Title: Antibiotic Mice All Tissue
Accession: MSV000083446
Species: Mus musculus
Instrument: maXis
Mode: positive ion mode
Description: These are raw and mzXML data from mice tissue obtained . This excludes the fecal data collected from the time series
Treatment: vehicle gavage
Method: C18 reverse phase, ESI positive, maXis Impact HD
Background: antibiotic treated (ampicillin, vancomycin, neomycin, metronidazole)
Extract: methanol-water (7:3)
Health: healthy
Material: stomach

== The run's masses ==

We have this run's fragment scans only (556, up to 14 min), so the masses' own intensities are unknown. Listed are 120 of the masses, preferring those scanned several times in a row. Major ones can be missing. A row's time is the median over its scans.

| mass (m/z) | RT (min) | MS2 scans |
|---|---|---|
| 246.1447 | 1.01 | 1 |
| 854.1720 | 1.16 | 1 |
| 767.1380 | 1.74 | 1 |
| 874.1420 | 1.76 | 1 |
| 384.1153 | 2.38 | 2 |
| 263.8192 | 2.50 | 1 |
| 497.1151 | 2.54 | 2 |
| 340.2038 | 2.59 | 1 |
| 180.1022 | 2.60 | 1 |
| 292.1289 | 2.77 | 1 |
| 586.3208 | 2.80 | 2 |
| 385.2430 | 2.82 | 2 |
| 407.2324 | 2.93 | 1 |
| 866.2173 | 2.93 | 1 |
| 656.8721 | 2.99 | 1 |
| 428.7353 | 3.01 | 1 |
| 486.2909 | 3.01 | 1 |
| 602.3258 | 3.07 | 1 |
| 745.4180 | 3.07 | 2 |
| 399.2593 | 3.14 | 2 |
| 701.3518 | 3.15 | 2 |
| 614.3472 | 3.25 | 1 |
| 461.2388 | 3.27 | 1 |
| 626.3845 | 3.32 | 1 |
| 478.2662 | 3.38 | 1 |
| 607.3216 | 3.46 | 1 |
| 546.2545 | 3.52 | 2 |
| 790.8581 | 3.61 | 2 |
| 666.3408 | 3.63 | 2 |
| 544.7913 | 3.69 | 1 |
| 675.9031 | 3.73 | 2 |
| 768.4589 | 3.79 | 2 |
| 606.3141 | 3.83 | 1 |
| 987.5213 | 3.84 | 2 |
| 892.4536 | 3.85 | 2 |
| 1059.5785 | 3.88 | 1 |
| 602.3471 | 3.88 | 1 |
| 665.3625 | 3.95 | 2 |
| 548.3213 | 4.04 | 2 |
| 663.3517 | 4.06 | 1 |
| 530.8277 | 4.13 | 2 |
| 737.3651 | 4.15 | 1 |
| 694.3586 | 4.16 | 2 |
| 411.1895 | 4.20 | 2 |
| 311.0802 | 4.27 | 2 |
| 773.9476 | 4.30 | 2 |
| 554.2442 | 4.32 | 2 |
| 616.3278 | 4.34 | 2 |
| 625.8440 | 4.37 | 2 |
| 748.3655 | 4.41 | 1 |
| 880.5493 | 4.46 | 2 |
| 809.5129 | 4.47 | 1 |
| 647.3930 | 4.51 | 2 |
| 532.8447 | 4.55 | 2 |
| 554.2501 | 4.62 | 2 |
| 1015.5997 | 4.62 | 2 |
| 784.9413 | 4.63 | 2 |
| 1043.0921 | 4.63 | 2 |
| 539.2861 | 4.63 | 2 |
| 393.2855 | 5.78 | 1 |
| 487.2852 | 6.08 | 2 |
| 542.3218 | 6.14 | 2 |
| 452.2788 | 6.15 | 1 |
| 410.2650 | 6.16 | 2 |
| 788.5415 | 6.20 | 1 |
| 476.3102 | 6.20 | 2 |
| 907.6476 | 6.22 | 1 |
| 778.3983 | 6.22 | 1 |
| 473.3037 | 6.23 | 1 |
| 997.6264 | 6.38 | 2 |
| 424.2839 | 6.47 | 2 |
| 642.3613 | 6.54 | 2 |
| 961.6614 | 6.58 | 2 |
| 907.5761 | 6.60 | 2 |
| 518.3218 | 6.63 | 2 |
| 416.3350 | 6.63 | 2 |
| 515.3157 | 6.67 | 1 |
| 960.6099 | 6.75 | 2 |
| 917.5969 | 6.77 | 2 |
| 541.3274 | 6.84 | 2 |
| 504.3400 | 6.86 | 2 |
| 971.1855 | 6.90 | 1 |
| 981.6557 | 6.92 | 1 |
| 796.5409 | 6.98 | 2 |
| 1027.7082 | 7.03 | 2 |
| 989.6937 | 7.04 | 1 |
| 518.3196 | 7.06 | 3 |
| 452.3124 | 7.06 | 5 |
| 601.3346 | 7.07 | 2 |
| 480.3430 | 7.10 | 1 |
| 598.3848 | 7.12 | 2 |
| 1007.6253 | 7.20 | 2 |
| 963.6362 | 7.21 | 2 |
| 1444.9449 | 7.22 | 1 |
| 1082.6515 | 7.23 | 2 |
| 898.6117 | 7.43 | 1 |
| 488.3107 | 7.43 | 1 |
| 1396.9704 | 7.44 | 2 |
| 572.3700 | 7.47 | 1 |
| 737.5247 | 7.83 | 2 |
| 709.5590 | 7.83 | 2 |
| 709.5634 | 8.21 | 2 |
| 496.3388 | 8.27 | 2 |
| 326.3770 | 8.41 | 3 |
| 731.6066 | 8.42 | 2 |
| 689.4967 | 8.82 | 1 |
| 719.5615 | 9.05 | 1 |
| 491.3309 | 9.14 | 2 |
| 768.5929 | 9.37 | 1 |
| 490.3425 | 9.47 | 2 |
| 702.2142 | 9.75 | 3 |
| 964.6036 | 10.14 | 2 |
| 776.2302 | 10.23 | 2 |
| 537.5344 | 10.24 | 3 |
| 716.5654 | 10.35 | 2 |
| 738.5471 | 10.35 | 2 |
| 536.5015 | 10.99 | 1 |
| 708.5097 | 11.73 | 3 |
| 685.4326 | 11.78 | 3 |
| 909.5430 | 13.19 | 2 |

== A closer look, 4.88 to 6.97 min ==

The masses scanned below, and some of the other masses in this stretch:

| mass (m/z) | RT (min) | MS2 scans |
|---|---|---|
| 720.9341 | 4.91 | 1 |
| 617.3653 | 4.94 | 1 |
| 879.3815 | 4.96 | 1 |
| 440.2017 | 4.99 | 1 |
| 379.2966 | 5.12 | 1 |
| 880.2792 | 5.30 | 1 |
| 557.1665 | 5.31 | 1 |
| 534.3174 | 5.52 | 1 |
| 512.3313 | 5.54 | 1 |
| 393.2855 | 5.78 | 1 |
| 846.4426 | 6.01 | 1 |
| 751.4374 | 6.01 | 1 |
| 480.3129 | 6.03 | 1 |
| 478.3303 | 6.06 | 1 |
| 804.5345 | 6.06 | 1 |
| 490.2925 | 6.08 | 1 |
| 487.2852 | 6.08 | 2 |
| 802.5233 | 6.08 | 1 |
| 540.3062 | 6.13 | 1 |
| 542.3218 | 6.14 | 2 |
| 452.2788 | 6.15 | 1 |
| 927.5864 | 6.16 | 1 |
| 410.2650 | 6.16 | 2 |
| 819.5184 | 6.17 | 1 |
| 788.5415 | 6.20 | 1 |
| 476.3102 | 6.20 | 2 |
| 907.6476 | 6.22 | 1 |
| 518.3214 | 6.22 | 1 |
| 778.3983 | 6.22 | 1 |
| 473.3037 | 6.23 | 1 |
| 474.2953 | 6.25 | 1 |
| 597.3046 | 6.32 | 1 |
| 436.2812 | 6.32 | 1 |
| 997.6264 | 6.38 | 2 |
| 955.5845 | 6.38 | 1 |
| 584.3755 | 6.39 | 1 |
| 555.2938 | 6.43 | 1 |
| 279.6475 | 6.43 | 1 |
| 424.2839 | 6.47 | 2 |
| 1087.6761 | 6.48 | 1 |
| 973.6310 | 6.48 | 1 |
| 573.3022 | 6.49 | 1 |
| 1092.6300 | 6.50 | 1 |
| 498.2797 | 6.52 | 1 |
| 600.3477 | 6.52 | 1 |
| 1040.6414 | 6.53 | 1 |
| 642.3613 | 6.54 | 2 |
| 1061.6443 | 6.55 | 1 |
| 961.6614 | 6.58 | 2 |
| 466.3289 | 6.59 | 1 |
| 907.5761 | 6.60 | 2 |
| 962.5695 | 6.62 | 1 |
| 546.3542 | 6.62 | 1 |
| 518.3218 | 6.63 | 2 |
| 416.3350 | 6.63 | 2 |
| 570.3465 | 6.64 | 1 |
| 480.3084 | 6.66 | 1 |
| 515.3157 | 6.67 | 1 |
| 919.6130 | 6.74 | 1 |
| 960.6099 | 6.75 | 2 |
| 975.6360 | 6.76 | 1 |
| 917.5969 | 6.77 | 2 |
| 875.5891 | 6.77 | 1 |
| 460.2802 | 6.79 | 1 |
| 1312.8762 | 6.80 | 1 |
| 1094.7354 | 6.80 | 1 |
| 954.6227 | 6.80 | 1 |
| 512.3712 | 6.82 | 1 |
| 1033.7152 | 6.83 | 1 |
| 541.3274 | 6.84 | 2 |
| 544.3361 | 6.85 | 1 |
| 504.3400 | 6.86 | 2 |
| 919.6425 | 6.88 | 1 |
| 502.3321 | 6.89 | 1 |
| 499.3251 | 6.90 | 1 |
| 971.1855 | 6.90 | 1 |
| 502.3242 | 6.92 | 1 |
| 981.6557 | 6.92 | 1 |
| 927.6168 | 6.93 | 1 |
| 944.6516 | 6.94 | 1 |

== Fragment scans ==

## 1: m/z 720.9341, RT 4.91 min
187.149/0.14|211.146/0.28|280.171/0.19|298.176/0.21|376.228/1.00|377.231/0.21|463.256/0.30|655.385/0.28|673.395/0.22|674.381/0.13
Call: Unassigned.

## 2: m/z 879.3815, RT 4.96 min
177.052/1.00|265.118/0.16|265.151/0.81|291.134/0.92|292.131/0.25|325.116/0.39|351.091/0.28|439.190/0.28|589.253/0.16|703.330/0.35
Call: Likely formula C48H54N4O12 ([M+H]+, ion C48H55N4O12+). A better scan would help confirm this. (p = 0.78).
Peaks: m/z 325.116 C18H17N2O4+; m/z 291.134 C15H19N2O4+; m/z 265.151 C9H21N4O5+; m/z 265.118 C13H17N2O4+; m/z 177.052 C8H7N3O2+•

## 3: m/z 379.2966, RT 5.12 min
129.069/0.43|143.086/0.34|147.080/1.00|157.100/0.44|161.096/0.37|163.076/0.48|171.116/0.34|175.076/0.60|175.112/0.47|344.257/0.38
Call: Ranked ion formulas (unconfirmed): C22H39N2O3+ 0.40. Mass differences fit H2O + NH3 to 344.257. Small ions: 143.086 C11H11+, 129.069 C10H9+.

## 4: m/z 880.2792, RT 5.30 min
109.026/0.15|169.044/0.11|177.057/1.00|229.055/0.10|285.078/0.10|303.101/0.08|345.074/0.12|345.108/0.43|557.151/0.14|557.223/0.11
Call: Tentative composition C40H50NO21+. A better scan would help confirm this. (p = 0.85).
Peaks: m/z 345.074 C21H13O5+; m/z 303.101 C20H15O3+; m/z 229.055 C6H13O9+; m/z 177.057 C13H7N+•

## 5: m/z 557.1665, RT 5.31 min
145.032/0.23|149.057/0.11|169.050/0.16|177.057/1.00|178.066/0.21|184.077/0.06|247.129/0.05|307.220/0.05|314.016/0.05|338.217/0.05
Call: Tentative composition C28H29O12+. A better scan would help confirm this. Much of the strong signal is not assigned to this ion.

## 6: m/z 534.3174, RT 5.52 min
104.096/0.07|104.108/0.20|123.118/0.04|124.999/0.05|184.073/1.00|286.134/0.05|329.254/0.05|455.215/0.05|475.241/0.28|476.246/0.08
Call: Tentative composition C26H49NO8P+. (p = 0.58).
Peaks: m/z 475.241 C23H40O8P+ (loss of C3H9N); m/z 184.073 C5H15NO4P+; m/z 124.999 C2H6O4P+

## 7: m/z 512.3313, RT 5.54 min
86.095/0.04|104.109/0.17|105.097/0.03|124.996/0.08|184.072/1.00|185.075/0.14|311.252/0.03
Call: Tentatively the lipid LPC 16:0;O (C24H50NO8P, [M+H]+). A better scan would help confirm this. (p = 0.78).
Peaks: m/z 184.072 C5H15NO4P+

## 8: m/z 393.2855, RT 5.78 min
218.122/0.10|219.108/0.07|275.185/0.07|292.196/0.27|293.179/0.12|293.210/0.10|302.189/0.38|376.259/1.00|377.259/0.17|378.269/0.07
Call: Tentatively CC(C)(C)C(=O)Nc1cc(NC(=O)C(C)(C)C)cc(NC(=O)C(C)(C)C)c1 (C21H33N3O3, [M+NH4]+). (p = 0.63).
Candidates for C21H33N3O3 [M+NH4]+, with the chance of each: 0.63 CC(C)(C)C(=O)Nc1cc(NC(=O)C(C)(C)C)cc(NC(=O)C(C)(C)C)c1; 0.05 N-[3,5-bis(2-methylbutanoylamino)phenyl]-2-methylbutanamide, CCC(C)C(=O)Nc1cc(NC(=O)C(C)CC)cc(NC(=O)C(C)CC)c1; 0.32 other
Peaks: m/z 376.259 C21H34N3O3+ (loss of NH3); m/z 302.189 C19H26O3+•; m/z 293.210 C18H29O3+; m/z 275.185 C15H23N4O+

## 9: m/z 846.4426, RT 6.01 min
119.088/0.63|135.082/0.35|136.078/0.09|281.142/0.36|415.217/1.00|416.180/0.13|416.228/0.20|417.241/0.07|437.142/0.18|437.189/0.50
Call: Tentative composition C48H64NO12+. Another ion of the same compound would help confirm this. (p = 0.76).
Peaks: m/z 437.189 C33H25O+; m/z 437.142 C21H25O10+; m/z 417.241 C28H33O3+; m/z 416.228 C20H34NO8+; m/z 416.180 C23H28O7+•; m/z 415.217 C17H35O11+; m/z 281.142 C18H19NO2+•

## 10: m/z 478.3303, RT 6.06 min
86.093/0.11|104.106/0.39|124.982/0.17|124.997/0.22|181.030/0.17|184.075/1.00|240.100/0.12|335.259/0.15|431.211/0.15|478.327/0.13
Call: Tentative composition C24H49NO6P+. (p = 0.76).
Peaks: m/z 478.327 precursor; m/z 335.259 C21H35O3+; m/z 184.075 C12H10NO+; m/z 104.106 C5H14NO+

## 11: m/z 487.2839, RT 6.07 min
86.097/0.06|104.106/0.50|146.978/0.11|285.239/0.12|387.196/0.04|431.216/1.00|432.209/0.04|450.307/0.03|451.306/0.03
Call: Small ions: 104.106 C5H14NO+, 86.097 C5H12N+.

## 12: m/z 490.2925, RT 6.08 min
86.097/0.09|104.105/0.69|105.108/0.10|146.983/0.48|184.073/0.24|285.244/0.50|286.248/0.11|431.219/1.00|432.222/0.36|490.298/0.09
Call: Tentatively the lipid LPC 14:0 (C22H46NO7P, [M+Na]+). (p = 0.67).
Peaks: m/z 285.244 C20H31N+•; m/z 146.983 C4H4O4P+; m/z 104.105 C5H14NO+; m/z 86.097 C5H12N+

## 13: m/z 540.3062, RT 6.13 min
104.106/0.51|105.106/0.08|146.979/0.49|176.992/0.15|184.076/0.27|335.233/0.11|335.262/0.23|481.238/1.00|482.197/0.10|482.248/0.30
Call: Tentative composition C26H48NNaO7P+.

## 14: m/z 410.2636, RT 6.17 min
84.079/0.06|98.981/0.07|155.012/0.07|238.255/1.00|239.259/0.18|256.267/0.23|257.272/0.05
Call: Ion formula C19H41NO6P+; adduct and structure open. A better scan would help confirm this.

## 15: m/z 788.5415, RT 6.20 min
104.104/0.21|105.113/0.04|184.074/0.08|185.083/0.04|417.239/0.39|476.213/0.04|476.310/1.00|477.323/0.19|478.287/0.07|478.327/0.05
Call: Tentative composition C42H79NO10P+. (p = 0.71). Class: Glycerophospholipids.
Peaks: m/z 477.323 C28H45O6+; m/z 476.310 C24H47NO6P+

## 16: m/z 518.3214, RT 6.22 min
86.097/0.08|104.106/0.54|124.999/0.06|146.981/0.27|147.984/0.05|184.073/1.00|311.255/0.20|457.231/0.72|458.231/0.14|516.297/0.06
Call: Likely formula C26H48NO7P ([M+H]+, ion C26H49NO7P+). (p = 0.83).
Peaks: m/z 311.255 C19H35O3+; m/z 184.073 C5H15NO4P+; m/z 124.999 C2H6O4P+; m/z 104.106 C5H14NO+; m/z 86.097 C5H12N+

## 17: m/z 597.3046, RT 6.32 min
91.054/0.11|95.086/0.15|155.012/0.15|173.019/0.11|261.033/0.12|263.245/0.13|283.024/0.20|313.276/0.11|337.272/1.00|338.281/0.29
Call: Tentatively the lipid LPI 18:2 (C27H49O12P, [M+H]+). (p = 0.59).
Peaks: m/z 337.272 C21H37O3+; m/z 173.019 C3H10O6P+; m/z 95.086 C7H11+; m/z 91.054 C7H7+

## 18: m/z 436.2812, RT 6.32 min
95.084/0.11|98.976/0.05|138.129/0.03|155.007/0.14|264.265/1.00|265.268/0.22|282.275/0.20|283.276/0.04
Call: Tentative composition C21H43NO6P+. A better scan would help confirm this.

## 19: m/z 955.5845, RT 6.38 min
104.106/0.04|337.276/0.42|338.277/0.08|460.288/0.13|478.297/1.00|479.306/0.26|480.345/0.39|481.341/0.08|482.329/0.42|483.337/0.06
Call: Tentative composition C46H89N2O14P2+. (p = 0.77).
Peaks: m/z 104.106 C5H14NO+

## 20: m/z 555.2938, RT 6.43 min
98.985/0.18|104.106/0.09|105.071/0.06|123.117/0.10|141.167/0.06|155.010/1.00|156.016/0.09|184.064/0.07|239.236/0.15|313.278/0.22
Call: Likely the lipid LPI 16:0 (C25H49O12P, [M+H-H2O]+). (p = 0.70).
Peaks: m/z 239.236 C16H31O+; m/z 155.010 C3H8O5P+; m/z 123.117 C9H15+; m/z 98.985 H4O4P+

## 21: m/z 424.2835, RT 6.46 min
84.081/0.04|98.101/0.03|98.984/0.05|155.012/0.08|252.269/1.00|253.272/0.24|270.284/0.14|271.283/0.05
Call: Likely the lipid LPE O-15:1 (C20H42NO6P, [M+H]+). A better scan would help confirm this. (p = 0.82).
Peaks: m/z 252.269 C17H34N+; m/z 98.984 H4O4P+; m/z 84.081 C5H10N+

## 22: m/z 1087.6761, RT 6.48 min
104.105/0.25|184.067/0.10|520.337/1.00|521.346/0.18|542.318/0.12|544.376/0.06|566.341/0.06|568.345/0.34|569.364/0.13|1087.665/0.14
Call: Tentative composition C56H101N2O14P2+. A better scan would help confirm this. Much of the strong signal is not assigned to this ion.

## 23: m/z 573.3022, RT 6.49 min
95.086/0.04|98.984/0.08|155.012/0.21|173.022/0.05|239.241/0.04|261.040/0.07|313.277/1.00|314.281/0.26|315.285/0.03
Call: Comes out with scan 20, and the two masses fit one molecule, C25H49O12P, as [M+H-H2O]+ there and [M+H]+ here. The ion is then C25H50O12P+.

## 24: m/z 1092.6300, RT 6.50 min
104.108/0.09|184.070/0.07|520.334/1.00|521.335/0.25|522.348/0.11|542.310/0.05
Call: Tentative composition C56H97NNaO14P2+. Another ion of the same compound would help confirm this. Much of the strong signal is not assigned to this ion.

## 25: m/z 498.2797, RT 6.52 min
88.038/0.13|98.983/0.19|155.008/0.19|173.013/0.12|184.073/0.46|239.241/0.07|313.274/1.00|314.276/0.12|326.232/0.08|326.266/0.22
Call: Tentatively the lipid LPS 16:0 (C22H44NO9P, [M+H]+). (p = 0.66).
Peaks: m/z 326.266 C19H36NO3+; m/z 326.232 C18H32NO4+; m/z 313.274 C19H37O3+; m/z 184.073 C5H15NO4P+; m/z 98.983 H4O4P+; m/z 88.038 C3H6NO2+

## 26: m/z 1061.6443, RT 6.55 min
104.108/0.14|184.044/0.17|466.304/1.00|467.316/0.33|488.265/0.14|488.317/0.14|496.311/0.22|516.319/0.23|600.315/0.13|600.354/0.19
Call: Tentative composition C52H100N2NaO14P2+. A better scan would help confirm this. (p = 0.69).
Peaks: m/z 104.108 C5H14NO+

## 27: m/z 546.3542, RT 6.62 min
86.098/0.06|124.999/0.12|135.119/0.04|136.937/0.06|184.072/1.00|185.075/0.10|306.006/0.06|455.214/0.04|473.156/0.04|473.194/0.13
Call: Likely formula C28H52NO7P ([M+H]+, ion C28H53NO7P+). (p = 0.75). Class: Glycerophospholipids. A better scan would help confirm this.
Peaks: m/z 184.072 C5H15NO4P+; m/z 124.999 C2H6O4P+

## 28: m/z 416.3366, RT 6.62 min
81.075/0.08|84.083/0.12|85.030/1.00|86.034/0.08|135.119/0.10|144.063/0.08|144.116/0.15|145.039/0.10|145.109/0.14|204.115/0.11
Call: Ion formula C23H46NO5+; adduct and structure open. A better scan would help confirm this. Much of the strong signal is not assigned to this ion.

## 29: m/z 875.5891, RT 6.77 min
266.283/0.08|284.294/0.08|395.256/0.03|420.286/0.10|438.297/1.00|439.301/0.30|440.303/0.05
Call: Tentative composition C42H89N2O12P2+. Another ion of the same compound would help confirm this. (p = 0.81).
Peaks: m/z 284.294 C18H38NO+; m/z 266.283 C18H36N+

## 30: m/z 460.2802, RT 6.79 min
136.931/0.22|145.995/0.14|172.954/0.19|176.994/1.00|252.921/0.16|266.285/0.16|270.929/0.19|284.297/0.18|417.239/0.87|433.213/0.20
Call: Tentative composition C21H44NNaO6P+.

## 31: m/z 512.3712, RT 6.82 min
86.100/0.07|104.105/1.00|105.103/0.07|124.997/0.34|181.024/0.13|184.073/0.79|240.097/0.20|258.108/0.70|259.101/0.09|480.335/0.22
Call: Likely formula C25H54NO7P ([M+H]+, ion C25H55NO7P+). A better scan would help confirm this. (p = 0.91).
Candidates for C25H54NO7P [M+H]+, with the chance of each: 0.43 1-O-(2-methoxyhexadecyl)-glycerol-3-phosphocholine, CCCCCCCCCCCCCCC(COCC(O)COP(=O)([O-])OCC[N+](C)(C)C)OC; 0.57 other
Peaks: m/z 258.108 C8H21NO6P+; m/z 240.097 C8H19NO5P+; m/z 184.073 C5H15NO4P+; m/z 181.024 C5H10O5P+; m/z 104.105 C5H14NO+

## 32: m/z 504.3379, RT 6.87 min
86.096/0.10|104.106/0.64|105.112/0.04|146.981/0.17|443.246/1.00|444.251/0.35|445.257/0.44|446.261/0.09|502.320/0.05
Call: Ion formula C24H52NNaO6P+; adduct and structure open. A better scan would help confirm this. Much of the strong signal is not assigned to this ion.

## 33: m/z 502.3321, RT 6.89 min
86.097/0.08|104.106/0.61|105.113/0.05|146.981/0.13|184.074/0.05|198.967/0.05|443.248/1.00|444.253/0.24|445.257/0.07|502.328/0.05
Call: Small ions: 104.106 C5H14NO+, 86.097 C5H12N+.

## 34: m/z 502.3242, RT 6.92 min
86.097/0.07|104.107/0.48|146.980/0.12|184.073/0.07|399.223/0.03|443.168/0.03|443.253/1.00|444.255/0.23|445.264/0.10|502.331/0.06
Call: C24H50NO6P, [M+Na]+: LPC O-16:1 or an isomer (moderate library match). Double-bond position and branching are not determined.
Peaks: m/z 502.331 precursor; m/z 443.253 C21H41NaO6P+ (loss of C3H9N); m/z 399.223 C19H37NaO5P+; m/z 146.980 C2H5NaO4P+; m/z 104.107 C5H14NO+; m/z 86.097 C5H12N+

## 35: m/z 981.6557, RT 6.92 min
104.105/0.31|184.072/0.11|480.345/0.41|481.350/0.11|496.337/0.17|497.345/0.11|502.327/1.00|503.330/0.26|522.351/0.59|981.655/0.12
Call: Comes out with scan 34, and the two masses fit one molecule, C24H50NO6P, as [M+Na]+ there and [2M+Na]+ here. Tentatively the lipid LPC O-16:1 (C24H50NO6P, [2M+Na]+). Another ion of the same compound would help confirm this. (p = 0.69).
Peaks: m/z 981.655 precursor; m/z 104.105 C5H14NO+

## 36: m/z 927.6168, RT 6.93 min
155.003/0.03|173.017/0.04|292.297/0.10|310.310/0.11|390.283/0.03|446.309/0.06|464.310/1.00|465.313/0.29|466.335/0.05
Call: Tentatively the lipid LPE O-18:2 (C23H46NO6P, [2M+H]+). Another ion of the same compound would help confirm this. (p = 0.57).
Peaks: m/z 464.310 C23H47NO6P+; m/z 310.310 C20H40NO+

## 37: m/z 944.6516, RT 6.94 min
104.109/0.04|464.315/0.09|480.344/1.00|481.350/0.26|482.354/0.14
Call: Tentative composition C46H96N3O12P2+. Another ion of the same compound would help confirm this. (p = 0.73)

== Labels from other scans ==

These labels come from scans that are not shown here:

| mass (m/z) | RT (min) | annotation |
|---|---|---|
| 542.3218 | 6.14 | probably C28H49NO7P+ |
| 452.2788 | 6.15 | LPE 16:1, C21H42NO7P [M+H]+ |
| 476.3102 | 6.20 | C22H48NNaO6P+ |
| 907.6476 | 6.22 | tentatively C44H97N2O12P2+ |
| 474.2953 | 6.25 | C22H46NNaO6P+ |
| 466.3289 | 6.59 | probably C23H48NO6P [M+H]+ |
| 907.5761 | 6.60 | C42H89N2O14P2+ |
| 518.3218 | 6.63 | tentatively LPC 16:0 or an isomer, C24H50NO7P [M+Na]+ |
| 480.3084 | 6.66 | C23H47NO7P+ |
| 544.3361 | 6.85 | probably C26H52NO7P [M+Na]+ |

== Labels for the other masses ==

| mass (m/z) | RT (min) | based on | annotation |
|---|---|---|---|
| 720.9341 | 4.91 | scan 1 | unassigned |
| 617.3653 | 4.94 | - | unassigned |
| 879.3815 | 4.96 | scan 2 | probably C48H54N4O12 [M+H]+ |
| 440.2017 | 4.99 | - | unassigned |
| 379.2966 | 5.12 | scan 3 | unassigned |
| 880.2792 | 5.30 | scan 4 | tentatively C40H50NO21+ |
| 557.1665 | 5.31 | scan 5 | tentatively C28H29O12+ (the spectrum may be mixed) |
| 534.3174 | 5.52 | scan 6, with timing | tentatively C26H49NO8P+, though it may just be [M+Na]+ of the molecule that gives 512.3313 (tentatively LPC 16:0;O) |
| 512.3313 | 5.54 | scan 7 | tentatively LPC 16:0;O, C24H50NO8P [M+H]+ |
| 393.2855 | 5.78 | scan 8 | tentatively CC(C)(C)C(=O)Nc1cc(NC(=O)C(C)(C)C)cc(NC(=O)C(C)(C)C)c1, C21H33N3O3 [M+NH4]+, usually a lab contaminant |
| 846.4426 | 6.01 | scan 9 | tentatively C48H64NO12+ |
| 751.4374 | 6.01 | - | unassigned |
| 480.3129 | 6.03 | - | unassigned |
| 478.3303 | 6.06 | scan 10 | tentatively C24H49NO6P+ |
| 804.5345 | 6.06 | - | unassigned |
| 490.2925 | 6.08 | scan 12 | tentatively LPC 14:0, C22H46NO7P [M+Na]+ |
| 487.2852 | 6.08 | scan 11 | unassigned |
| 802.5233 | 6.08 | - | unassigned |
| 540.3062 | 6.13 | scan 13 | tentatively C26H48NNaO7P+ |
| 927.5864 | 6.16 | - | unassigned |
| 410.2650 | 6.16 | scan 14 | probably C19H41NO6P+ |
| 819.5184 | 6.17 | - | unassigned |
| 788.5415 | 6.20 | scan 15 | tentatively C42H79NO10P+ |
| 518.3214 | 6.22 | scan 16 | probably C26H48NO7P [M+H]+ |
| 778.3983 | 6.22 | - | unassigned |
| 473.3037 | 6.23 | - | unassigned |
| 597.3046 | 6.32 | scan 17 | tentatively LPI 18:2, C27H49O12P [M+H]+ |
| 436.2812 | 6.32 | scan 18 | tentatively C21H43NO6P+ |
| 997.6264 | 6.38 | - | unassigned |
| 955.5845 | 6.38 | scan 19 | tentatively C46H89N2O14P2+ |
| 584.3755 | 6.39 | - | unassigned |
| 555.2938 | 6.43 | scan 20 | likely LPI 16:0, C25H49O12P [M+H-H2O]+ |
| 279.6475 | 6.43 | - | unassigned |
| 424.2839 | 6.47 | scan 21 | likely LPE O-15:1, C20H42NO6P [M+H]+ |
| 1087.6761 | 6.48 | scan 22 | tentatively C56H101N2O14P2+ (the spectrum may be mixed) |
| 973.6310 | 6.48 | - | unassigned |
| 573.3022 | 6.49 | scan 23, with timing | probably [M+H]+ of the molecule that gives 555.2938 (likely LPI 16:0) |
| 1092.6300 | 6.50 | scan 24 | tentatively C56H97NNaO14P2+ (the spectrum may be mixed) |
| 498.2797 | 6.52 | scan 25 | tentatively LPS 16:0, C22H44NO9P [M+H]+ |
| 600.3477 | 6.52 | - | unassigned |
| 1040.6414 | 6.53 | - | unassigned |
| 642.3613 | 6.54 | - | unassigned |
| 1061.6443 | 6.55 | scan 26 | tentatively C52H100N2NaO14P2+ |
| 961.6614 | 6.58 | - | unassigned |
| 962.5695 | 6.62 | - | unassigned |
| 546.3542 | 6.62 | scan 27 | probably C28H52NO7P [M+H]+ |
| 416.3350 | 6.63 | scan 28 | probably C23H46NO5+ (the spectrum may be mixed) |
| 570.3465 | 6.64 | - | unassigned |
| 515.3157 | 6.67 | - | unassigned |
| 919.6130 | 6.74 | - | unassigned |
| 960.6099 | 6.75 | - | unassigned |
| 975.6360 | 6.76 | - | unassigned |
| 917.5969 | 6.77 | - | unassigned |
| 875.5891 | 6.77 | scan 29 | tentatively C42H89N2O12P2+ |
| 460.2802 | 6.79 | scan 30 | tentatively C21H44NNaO6P+ |
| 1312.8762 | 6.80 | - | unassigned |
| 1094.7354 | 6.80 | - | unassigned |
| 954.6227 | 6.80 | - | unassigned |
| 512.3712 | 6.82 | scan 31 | probably C25H54NO7P [M+H]+ |
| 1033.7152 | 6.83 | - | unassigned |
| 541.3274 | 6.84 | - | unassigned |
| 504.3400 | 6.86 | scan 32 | probably C24H52NNaO6P+ (the spectrum may be mixed) |
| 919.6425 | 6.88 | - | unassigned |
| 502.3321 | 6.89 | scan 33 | unassigned |
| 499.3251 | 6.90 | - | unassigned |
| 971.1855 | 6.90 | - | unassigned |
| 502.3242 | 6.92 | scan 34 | tentatively LPC O-16:1 or an isomer, C24H50NO6P [M+Na]+ |
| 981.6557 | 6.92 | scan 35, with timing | probably [2M+Na]+ of the molecule that gives 502.3242 (tentatively LPC O-16:1 or an isomer) |
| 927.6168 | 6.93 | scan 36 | tentatively LPE O-18:2, C23H46NO6P [2M+H]+ |
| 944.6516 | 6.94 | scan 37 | tentatively C46H96N3O12P2+ |

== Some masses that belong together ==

- At 6.43 min, 2 masses probably come from one molecule, likely LPI 16:0 (C25H49O12P): 555.2938 [M+H-H2O]+ and 573.3022 [M+H]+.
- At 6.92 min, 2 masses probably come from one molecule, tentatively LPC O-16:1 or an isomer (C24H50NO6P): 502.3242 [M+Na]+ and 981.6557 [2M+Na]+.